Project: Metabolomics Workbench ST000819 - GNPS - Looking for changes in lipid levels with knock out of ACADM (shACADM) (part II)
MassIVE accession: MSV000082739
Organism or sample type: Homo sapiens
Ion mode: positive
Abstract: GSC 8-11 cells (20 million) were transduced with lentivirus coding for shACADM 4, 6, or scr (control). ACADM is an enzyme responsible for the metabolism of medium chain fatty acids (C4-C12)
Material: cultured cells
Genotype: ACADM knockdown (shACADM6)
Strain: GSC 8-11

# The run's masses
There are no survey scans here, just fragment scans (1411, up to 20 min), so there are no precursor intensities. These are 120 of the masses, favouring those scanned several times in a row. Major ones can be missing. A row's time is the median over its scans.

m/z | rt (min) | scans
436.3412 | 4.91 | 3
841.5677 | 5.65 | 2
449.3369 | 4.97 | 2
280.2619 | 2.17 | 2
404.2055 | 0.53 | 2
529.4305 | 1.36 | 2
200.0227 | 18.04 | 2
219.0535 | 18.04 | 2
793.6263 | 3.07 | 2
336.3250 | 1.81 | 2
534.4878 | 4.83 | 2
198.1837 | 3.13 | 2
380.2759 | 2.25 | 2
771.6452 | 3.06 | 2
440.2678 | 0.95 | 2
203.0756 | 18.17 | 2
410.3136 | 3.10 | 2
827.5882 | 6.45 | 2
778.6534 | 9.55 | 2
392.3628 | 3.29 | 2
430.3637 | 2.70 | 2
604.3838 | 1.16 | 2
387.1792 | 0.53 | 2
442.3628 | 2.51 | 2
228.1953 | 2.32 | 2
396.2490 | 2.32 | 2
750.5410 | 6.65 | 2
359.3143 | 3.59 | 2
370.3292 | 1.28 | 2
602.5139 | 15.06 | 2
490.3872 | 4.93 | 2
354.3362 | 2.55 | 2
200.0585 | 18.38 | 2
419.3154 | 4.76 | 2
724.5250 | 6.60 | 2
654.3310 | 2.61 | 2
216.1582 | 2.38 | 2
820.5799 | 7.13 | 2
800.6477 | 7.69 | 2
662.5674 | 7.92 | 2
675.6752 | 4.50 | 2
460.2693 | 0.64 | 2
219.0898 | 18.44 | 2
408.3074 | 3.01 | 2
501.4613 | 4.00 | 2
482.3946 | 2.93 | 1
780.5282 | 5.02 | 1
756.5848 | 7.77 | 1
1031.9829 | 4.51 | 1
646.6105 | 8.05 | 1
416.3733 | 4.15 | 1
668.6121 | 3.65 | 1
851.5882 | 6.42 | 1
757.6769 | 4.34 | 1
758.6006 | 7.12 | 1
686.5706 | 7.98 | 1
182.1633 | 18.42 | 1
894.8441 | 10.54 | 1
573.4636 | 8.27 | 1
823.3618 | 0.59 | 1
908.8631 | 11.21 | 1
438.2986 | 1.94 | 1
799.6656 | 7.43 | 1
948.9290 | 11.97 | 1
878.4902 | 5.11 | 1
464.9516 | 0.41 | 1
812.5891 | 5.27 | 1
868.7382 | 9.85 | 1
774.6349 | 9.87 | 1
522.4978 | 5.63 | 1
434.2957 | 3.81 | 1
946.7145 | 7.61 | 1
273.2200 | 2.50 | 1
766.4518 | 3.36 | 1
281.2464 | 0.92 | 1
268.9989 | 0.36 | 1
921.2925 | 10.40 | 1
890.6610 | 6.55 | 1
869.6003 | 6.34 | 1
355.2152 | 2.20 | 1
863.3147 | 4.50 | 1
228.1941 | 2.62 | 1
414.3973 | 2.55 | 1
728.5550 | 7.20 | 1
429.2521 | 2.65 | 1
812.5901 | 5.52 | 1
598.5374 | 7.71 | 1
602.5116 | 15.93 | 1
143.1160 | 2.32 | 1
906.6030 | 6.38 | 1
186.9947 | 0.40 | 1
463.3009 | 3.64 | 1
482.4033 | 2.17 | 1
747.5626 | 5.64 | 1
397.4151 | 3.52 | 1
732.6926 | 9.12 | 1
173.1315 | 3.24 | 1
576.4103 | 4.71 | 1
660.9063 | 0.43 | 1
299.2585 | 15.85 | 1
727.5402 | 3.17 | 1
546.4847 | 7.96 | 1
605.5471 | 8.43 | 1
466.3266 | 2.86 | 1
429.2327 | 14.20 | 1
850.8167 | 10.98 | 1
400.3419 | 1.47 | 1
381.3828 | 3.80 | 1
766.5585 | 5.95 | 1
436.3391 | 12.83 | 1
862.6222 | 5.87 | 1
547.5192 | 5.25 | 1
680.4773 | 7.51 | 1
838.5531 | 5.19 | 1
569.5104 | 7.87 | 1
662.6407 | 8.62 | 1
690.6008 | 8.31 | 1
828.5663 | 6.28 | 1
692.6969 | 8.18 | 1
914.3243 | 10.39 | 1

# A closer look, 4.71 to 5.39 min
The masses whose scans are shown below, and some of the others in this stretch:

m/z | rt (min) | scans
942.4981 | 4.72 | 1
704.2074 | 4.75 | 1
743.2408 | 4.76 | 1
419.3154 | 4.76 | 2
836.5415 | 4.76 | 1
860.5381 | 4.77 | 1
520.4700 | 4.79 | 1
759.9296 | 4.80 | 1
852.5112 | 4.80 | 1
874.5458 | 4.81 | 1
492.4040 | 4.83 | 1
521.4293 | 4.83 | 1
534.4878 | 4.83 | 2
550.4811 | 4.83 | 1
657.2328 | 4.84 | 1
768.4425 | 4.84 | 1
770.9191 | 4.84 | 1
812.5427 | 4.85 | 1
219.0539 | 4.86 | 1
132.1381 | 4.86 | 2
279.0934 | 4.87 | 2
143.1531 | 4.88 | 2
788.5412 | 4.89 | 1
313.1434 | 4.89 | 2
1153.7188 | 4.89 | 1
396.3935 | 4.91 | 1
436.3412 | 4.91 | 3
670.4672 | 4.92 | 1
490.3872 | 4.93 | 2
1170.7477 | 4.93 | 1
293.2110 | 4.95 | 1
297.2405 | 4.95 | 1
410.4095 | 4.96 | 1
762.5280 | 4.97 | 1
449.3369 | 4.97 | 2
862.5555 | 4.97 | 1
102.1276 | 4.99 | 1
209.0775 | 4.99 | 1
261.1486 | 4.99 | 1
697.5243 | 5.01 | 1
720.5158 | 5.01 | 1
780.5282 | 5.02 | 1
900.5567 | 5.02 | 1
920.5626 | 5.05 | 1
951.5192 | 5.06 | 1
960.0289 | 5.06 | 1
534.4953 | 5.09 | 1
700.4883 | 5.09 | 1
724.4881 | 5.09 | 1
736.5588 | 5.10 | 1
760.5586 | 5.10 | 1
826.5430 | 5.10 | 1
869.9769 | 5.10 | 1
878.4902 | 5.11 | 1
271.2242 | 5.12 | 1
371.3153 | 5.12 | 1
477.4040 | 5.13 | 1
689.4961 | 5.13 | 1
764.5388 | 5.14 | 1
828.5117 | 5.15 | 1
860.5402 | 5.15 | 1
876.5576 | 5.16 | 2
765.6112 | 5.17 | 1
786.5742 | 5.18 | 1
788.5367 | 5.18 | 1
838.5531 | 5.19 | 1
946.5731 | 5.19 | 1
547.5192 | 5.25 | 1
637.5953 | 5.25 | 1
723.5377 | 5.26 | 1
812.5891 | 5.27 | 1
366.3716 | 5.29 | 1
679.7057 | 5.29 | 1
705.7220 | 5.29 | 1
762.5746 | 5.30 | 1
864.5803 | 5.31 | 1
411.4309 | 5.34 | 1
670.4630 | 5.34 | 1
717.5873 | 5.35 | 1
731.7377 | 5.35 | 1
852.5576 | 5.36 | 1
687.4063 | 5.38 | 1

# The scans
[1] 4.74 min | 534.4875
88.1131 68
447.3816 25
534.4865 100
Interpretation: Ranked ion formulas (unconfirmed): C34H64NO3+, score 0.68. The first would be C34H63NO3 as [M+H]+. Under C34H64NO3+: assigned ions: 447.3816 C29H51O3+, 88.1131 C5H14N+.

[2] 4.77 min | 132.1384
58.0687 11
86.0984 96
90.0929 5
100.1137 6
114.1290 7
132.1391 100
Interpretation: Ion formula C7H18NO+; adduct and structure open. This scan alone may not settle the call. Much of the strong signal is not assigned to this ion.

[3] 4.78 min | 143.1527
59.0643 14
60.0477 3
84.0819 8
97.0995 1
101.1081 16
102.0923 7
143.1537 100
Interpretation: Not annotated.

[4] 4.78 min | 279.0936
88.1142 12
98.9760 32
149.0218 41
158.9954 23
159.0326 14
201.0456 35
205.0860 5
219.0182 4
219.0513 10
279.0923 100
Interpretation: Ion formula C18H16OP+; adduct and structure open.

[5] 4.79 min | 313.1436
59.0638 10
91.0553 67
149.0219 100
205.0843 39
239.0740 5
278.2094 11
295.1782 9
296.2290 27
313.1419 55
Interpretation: Ranked ion formulas (unconfirmed): C19H21O4+, score 0.72. The first would be C19H20O4 as [M+H]+. Under C19H21O4+: assigned ions: 205.0843 C12H13O3+, 149.0219 C8H5O3+, 91.0553 C7H7+.

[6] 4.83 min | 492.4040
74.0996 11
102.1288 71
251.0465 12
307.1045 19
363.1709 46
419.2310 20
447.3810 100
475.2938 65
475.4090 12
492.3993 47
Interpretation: Ion formula probably C30H54NO4+. This spectrum alone may not be enough to confirm it.

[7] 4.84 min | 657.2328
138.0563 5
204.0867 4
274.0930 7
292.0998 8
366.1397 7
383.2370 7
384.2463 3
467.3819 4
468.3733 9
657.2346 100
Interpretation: Ion formula C25H41N2O18+; adduct and structure open. Class: Organooxygen compounds.
Peaks:
204.0867 C8H14NO5+
274.0930 C11H16NO7+
292.0998 C21H12N2+•
366.1397 C14H24NO10+
383.2370 C16H35N2O8+
657.2346 C25H41N2O18+ (precursor)

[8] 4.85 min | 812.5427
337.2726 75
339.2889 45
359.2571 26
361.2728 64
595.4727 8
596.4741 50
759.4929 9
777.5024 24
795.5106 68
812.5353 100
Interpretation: C44H79NO10P+; most likely C44H75O10P as [M+NH4]+. No structure assigned. Class: Glycerophospholipids.
Peaks:
337.2726 C21H37O3+
339.2889 C21H39O3+
359.2571 C23H35O3+
361.2728 C23H37O3+
759.4929 C44H72O8P+ loss of 2 H2O + NH3
777.5024 C44H74O9P+ loss of H2O + NH3
795.5106 C44H76O10P+ loss of NH3
812.5353 C44H79NO10P+ (precursor)

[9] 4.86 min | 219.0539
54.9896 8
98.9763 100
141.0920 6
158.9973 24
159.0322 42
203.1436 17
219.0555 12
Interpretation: Reads as metal adduct ion.

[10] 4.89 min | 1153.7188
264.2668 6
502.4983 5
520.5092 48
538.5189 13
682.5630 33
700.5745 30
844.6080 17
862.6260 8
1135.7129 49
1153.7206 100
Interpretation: [M+H]+ of C57H104N2O21; a weak lead is GM3 d18:1/16:0, CCCCCCCCCCCCCC=CC(O)C(COC1OC(CO)C(OC2OC(CO)C(O)C(OC3(C(=O)O)CC(O)C(NC(C)=O)C(C(O)C(O)CO)O3)C2O)C(O)C1O)NC(=O)CCCCCCCCCCCCCCC or something close to it. Class: Sphingolipids.
Peaks:
264.2668 C18H34N+
502.4983 C34H64NO+
682.5630 C40H76NO7+
700.5745 C40H78NO8+
844.6080 C46H86NO12+
862.6260 C46H88NO13+
1135.7129 C57H103N2O20+ loss of H2O
1153.7206 C57H105N2O21+ (precursor)

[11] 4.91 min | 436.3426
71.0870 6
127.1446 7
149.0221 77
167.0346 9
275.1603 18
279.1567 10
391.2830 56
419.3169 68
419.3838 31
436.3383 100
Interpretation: [M+NH4]+ of C26H42O4; a weak lead is Diisononyl phthalate, CC(C)CCCCCCOC(=O)c1ccccc1C(=O)OCCCCCCC(C)C or something close to it. Class: Benzene and substituted derivatives.
Peaks:
149.0221 C8H5O3+
167.0346 C8H7O4+
279.1567 C16H23O4+
391.2830 C24H39O4+ loss of C2H7N
419.3169 C26H43O4+ loss of NH3
436.3383 C26H46NO4+ (precursor)
Chance of each structure for C26H42O4 [M+NH4]+:
Diisononyl phthalate, CC(C)CCCCCCOC(=O)c1ccccc1C(=O)OCCCCCCC(C)C, p=0.40
bis(3,5,5-trimethylhexyl) benzene-1,3-dicarboxylate, CC(CCOC(=O)c1cccc(C(=O)OCCC(C)CC(C)(C)C)c1)CC(C)(C)C, p=0.05
Dinonyl phthalate, CCCCCCCCCOC(=O)c1ccccc1C(=O)OCCCCCCCCC, p=0.04
bis(3,5,5-trimethylhexyl) benzene-1,4-dicarboxylate, CC(CCOC(=O)c1ccc(C(=O)OCCC(C)CC(C)(C)C)cc1)CC(C)(C)C, p=0.04
none of these, p=0.47

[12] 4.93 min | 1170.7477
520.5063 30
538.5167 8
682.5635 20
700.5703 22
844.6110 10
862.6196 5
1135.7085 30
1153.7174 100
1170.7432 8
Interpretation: Appears at about the same time as scan 10, and the two masses fit one molecule, C57H104N2O21, as [M+H]+ there and [M+NH4]+ here. So this ion is probably C57H108N3O21+.
Peaks:
682.5635 C40H76NO7+
700.5703 C40H78NO8+
1135.7085 C57H103N2O20+ loss of H2O + NH3
1153.7174 C57H105N2O21+ loss of NH3
1170.7432 C57H108N3O21+ (precursor)
Chance of each structure for C57H104N2O21 [M+NH4]+:
GM3 d18:1/16:0, CCCCCCCCCCCCCC=CC(O)C(COC1OC(CO)C(OC2OC(CO)C(O)C(OC3(C(=O)O)CC(O)C(NC(C)=O)C(C(O)C(O)CO)O3)C2O)C(O)C1O)NC(=O)CCCCCCCCCCCCCCC, p=0.43
none of these, p=0.57

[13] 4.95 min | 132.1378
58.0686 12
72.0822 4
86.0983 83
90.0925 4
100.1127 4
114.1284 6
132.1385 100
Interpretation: Ion formula C7H18NO+; adduct and structure open. This scan alone may not settle the call.

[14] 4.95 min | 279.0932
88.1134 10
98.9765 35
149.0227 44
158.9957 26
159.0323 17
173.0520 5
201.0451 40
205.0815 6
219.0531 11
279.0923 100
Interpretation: Ion formula C18H16OP+; adduct and structure open.

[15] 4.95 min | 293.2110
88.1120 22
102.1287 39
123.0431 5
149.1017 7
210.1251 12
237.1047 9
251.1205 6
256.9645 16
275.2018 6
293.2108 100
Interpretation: Losses from the precursor: H2O to 275.2018. Fragments with one fitting formula: 102.1287 C6H16N+, 88.1120 C5H14N+.

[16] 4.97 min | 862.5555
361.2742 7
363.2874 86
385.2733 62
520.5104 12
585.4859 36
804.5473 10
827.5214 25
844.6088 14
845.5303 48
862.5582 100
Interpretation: Ion formula probably C48H81NO10P+.
Peaks:
361.2742 C23H37O3+
363.2874 C23H39O3+
520.5104 C34H66NO2+
585.4859 C38H65O4+
804.5473 C46H79NO8P+ loss of C2H2O2
827.5214 C48H76O9P+ loss of H2O + NH3
845.5303 C48H78O10P+ loss of NH3
862.5582 C48H81NO10P+ (precursor)

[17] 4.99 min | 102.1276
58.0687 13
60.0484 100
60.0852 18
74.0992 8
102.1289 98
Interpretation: Ion formula probably C6H16N+. Much of the strong signal is not assigned to this ion.

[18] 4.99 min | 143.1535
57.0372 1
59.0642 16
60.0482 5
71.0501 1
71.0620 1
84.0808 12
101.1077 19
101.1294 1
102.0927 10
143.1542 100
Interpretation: C8H19N2+; most likely C8H18N2 as [M+H]+. No structure assigned. Class: Organonitrogen compounds.
Peaks:
84.0808 C5H10N+ loss of C3H9N
101.1077 C5H13N2+ loss of C3H6
143.1542 C8H19N2+ (precursor)
Chance of each structure for C8H18N2 [M+H]+:
N,N'-di(propan-2-yl)ethene-1,2-diamine, CC(C)NC=CNC(C)C, p=0.06
N,N'-di(propan-2-yl)ethanimidamide, CC(=NC(C)C)NC(C)C, p=0.06
none of these, p=0.88

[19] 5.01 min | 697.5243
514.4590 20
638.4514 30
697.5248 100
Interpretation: [M+Na]+ of SM 32:1;O2, C37H75N2O6P.
Peaks:
638.4514 C34H66NNaO6P+ loss of C3H9N
697.5248 C37H75N2NaO6P+ (precursor)

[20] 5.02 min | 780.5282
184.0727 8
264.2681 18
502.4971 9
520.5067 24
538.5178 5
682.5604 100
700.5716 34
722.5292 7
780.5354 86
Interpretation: C40H77NO11S, [M+H]+: SHexCer 18:1;O2/16:0 or an isomer (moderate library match). (sulfatide).
Peaks:
264.2681 C18H34N+
502.4971 C34H64NO+
520.5067 C34H66NO2+
538.5178 C34H68NO3+
682.5604 C40H76NO7+ loss of H2O4S
780.5354 C40H78NO11S+ (precursor)

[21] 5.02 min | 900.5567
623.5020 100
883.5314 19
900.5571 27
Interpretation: C47H83NO13P+; most likely C47H79O13P as [M+NH4]+. No structure assigned. Class: Glycerophospholipids.
Peaks:
883.5314 C47H80O13P+ loss of NH3
900.5571 C47H83NO13P+ (precursor)

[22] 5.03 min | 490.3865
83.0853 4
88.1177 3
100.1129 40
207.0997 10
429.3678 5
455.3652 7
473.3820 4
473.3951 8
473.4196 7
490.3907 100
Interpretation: Ion formula probably C30H52NO4+. This scan alone may not settle the call.
Peaks:
83.0853 C6H11+
100.1129 C6H14N+
207.0997 C12H15O3+
473.3820 C30H51NO3+•
490.3907 C30H52NO4+ (precursor)

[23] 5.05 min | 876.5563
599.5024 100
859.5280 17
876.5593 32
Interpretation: C45H83NO13P+; most likely C45H79O13P as [M+NH4]+. No structure assigned. Class: Glycerophospholipids.
Peaks:
599.5024 C39H67O4+
859.5280 C45H80O13P+ loss of NH3
876.5593 C45H83NO13P+ (precursor)

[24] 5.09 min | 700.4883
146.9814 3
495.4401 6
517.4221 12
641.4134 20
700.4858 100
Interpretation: Lipid PC 28:0 (C36H72NO8P, [M+Na]+), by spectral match. Belongs to phosphatidylcholine.
Peaks:
146.9814 C2H5NaO4P+
641.4134 C33H63NaO8P+ loss of C3H9N
700.4858 C36H72NNaO8P+ (precursor)

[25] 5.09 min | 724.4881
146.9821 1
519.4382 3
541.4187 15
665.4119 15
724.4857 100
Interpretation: C38H72NNaO8P+; most likely C38H72NO8P as [M+Na]+. No structure assigned. Class: Glycerophospholipids.
Peaks:
146.9821 C2H5NaO4P+
665.4119 C35H63NaO8P+ loss of C3H9N
724.4857 C38H72NNaO8P+ (precursor)

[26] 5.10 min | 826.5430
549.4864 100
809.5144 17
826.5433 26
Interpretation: [M+NH4]+ of PI 32:1, C41H77O13P.
Peaks:
549.4864 C35H65O4+
809.5144 C41H78O13P+ loss of NH3
826.5433 C41H81NO13P+ (precursor)

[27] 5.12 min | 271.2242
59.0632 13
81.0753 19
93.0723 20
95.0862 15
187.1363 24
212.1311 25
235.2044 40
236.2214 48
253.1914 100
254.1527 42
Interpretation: Ion formula probably C16H31O3+. This scan alone may not settle the call.

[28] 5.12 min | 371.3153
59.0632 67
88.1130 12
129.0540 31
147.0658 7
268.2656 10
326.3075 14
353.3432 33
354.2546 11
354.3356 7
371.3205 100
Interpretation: Fragments with one fitting formula: 88.1130 C5H14N+.

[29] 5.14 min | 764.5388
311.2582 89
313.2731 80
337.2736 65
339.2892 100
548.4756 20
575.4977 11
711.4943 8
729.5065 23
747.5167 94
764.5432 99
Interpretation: Ion formula probably C40H79NO10P+. Class: Glycerophospholipids.
Peaks:
311.2582 C19H35O3+
313.2731 C19H37O3+
337.2736 C21H37O3+
339.2892 C21H39O3+
548.4756 C31H67NO4P+
711.4943 C40H72O8P+ loss of 2 H2O + NH3
729.5065 C40H74O9P+ loss of H2O + NH3
747.5167 C40H76O10P+ loss of NH3
764.5432 C40H79NO10P+ (precursor)

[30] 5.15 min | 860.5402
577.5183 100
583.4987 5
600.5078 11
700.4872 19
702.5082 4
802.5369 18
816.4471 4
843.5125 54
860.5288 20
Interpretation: Ion formula C46H80NNaO10P+; adduct and structure open. This ion alone may not settle the call.
Peaks:
843.5125 C46H77NaO10P+ loss of NH3

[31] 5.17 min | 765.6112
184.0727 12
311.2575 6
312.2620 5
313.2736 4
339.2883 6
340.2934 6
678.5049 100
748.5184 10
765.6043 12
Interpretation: A weak lead: SM 36:0;O4, C41H85N2O8P, [M+H]+.
Peaks:
184.0727 C5H15NO4P+
311.2575 C19H35O3+
313.2736 C19H37O3+
339.2883 C21H39O3+
678.5049 C36H73NO8P+ loss of C5H13N
765.6043 C41H86N2O8P+ (precursor)

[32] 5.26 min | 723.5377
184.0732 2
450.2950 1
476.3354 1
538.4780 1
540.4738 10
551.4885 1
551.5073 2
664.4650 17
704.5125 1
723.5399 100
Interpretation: Probably SM 34:2;O2, C39H77N2O6P, as [M+Na]+.
Peaks:
664.4650 C36H68NNaO6P+ loss of C3H9N
723.5399 C39H77N2NaO6P+ (precursor)

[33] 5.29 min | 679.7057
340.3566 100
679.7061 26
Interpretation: Ion formula probably C44H91N2O2+.
Peaks:
340.3566 C22H46NO+
679.7061 C44H91N2O2+ (precursor)

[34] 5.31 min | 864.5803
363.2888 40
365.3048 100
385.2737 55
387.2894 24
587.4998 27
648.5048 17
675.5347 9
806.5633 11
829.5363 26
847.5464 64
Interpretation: Ion formula probably C48H83NO10P+.
Peaks:
363.2888 C23H39O3+
365.3048 C23H41O3+
387.2894 C25H39O3+
587.4998 C38H67O4+
806.5633 C46H81NO8P+ loss of C2H2O2
829.5363 C48H78O9P+ loss of H2O + NH3
847.5464 C48H80O10P+ loss of NH3

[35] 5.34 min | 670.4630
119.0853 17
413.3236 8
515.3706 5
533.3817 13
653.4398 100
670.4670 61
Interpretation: C40H64NO7+; most likely C40H60O7 as [M+NH4]+. No structure assigned.
Peaks:
119.0853 C9H11+
413.3236 C24H45O5+
515.3706 C32H51O5+
533.3817 C32H53O6+
653.4398 C40H61O7+ loss of NH3
670.4670 C40H64NO7+ (precursor)

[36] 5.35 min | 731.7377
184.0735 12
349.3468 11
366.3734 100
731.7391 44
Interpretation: Ion formula probably C48H95N2O2+.
Peaks:
349.3468 C24H45O+
366.3734 C24H48NO+
731.7391 C48H95N2O2+ (precursor)

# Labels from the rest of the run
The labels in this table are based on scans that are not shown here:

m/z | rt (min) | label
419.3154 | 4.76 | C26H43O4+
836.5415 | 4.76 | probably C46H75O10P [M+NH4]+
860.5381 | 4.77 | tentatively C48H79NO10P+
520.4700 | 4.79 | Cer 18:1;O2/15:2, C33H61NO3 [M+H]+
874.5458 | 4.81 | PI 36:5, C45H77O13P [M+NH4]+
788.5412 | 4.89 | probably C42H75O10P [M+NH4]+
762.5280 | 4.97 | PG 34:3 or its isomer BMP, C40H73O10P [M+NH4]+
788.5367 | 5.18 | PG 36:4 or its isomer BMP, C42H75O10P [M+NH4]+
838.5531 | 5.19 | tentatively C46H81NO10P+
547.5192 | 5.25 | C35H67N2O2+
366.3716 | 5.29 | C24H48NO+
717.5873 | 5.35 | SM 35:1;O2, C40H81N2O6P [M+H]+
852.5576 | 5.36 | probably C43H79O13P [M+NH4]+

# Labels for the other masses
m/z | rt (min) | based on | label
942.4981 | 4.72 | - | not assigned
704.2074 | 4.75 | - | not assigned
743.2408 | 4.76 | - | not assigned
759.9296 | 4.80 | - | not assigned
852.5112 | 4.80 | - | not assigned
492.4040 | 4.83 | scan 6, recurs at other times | tentatively C30H54NO4+ (perhaps background, or a peak's tail)
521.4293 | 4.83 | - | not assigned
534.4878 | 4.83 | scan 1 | not assigned
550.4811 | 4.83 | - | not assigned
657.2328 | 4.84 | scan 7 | C25H41N2O18+
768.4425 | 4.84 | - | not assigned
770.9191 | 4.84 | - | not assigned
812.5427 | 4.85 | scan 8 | probably C44H75O10P [M+NH4]+
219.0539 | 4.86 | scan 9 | probably a metal adduct ion
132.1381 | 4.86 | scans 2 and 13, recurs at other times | probably C7H18NO+ (the spectrum may be mixed) (perhaps background, or a peak's tail)
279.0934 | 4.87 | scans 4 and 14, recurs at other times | probably C18H16OP+ (perhaps background, or a peak's tail)
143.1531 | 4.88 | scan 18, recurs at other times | probably C8H18N2 [M+H]+ (perhaps background, or a peak's tail)
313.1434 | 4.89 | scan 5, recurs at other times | not assigned (perhaps background, or a peak's tail)
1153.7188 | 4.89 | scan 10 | tentatively GM3 d18:1/16:0 or an isomer, C57H104N2O21 [M+H]+
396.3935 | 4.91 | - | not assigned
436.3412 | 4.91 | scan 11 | tentatively Diisononyl phthalate or an isomer, C26H42O4 [M+NH4]+, usually a lab contaminant
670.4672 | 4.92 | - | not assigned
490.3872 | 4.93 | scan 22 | tentatively C30H52NO4+
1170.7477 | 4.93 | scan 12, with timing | probably [M+NH4]+ of the molecule that gives 1153.7188 (tentatively GM3 d18:1/16:0 or an isomer)
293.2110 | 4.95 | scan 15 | not assigned
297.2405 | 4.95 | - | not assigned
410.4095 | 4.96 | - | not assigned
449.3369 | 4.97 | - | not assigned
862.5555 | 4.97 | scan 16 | tentatively C48H81NO10P+
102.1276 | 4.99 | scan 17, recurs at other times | tentatively C6H16N+ (the spectrum may be mixed) (perhaps background, or a peak's tail)
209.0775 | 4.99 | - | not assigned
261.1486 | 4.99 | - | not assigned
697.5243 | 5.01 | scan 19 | SM 32:1;O2, C37H75N2O6P [M+Na]+
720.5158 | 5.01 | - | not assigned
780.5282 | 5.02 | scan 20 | tentatively SHexCer 18:1;O2/16:0 or an isomer, C40H77NO11S [M+H]+
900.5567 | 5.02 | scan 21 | probably C47H79O13P [M+NH4]+
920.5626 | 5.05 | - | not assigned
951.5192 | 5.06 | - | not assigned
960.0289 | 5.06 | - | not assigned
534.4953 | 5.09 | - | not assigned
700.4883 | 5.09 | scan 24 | putatively PC 28:0, C36H72NO8P [M+Na]+
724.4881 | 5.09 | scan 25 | probably C38H72NO8P [M+Na]+
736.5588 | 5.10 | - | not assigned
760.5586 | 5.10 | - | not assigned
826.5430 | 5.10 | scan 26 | PI 32:1, C41H77O13P [M+NH4]+
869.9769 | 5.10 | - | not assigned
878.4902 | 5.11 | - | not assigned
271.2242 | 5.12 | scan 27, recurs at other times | tentatively C16H31O3+ (perhaps background, or a peak's tail)
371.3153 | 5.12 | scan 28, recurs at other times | not assigned (perhaps background, or a peak's tail)
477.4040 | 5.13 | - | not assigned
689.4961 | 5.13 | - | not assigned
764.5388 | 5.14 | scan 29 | tentatively C40H79NO10P+
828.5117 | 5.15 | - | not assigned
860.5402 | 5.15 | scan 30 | probably C46H80NNaO10P+
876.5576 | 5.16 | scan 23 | probably C45H79O13P [M+NH4]+
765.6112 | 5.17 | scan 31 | tentatively SM 36:0;O4, C41H85N2O8P [M+H]+
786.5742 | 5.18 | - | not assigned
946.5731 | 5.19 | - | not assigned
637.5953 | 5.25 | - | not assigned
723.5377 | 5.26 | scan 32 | likely SM 34:2;O2, C39H77N2O6P [M+Na]+
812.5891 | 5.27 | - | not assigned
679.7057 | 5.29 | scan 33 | tentatively C44H91N2O2+
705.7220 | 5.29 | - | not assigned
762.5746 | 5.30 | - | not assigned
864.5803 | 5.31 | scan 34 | tentatively C48H83NO10P+
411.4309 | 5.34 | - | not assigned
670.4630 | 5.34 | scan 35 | probably C40H60O7 [M+NH4]+
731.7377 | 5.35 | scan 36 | tentatively C48H95N2O2+
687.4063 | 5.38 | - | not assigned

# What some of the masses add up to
- At 4.89 min, 2 masses probably come from one molecule, tentatively GM3 d18:1/16:0 or an isomer (C57H104N2O21): 1153.7188 [M+H]+ and 1170.7477 [M+NH4]+.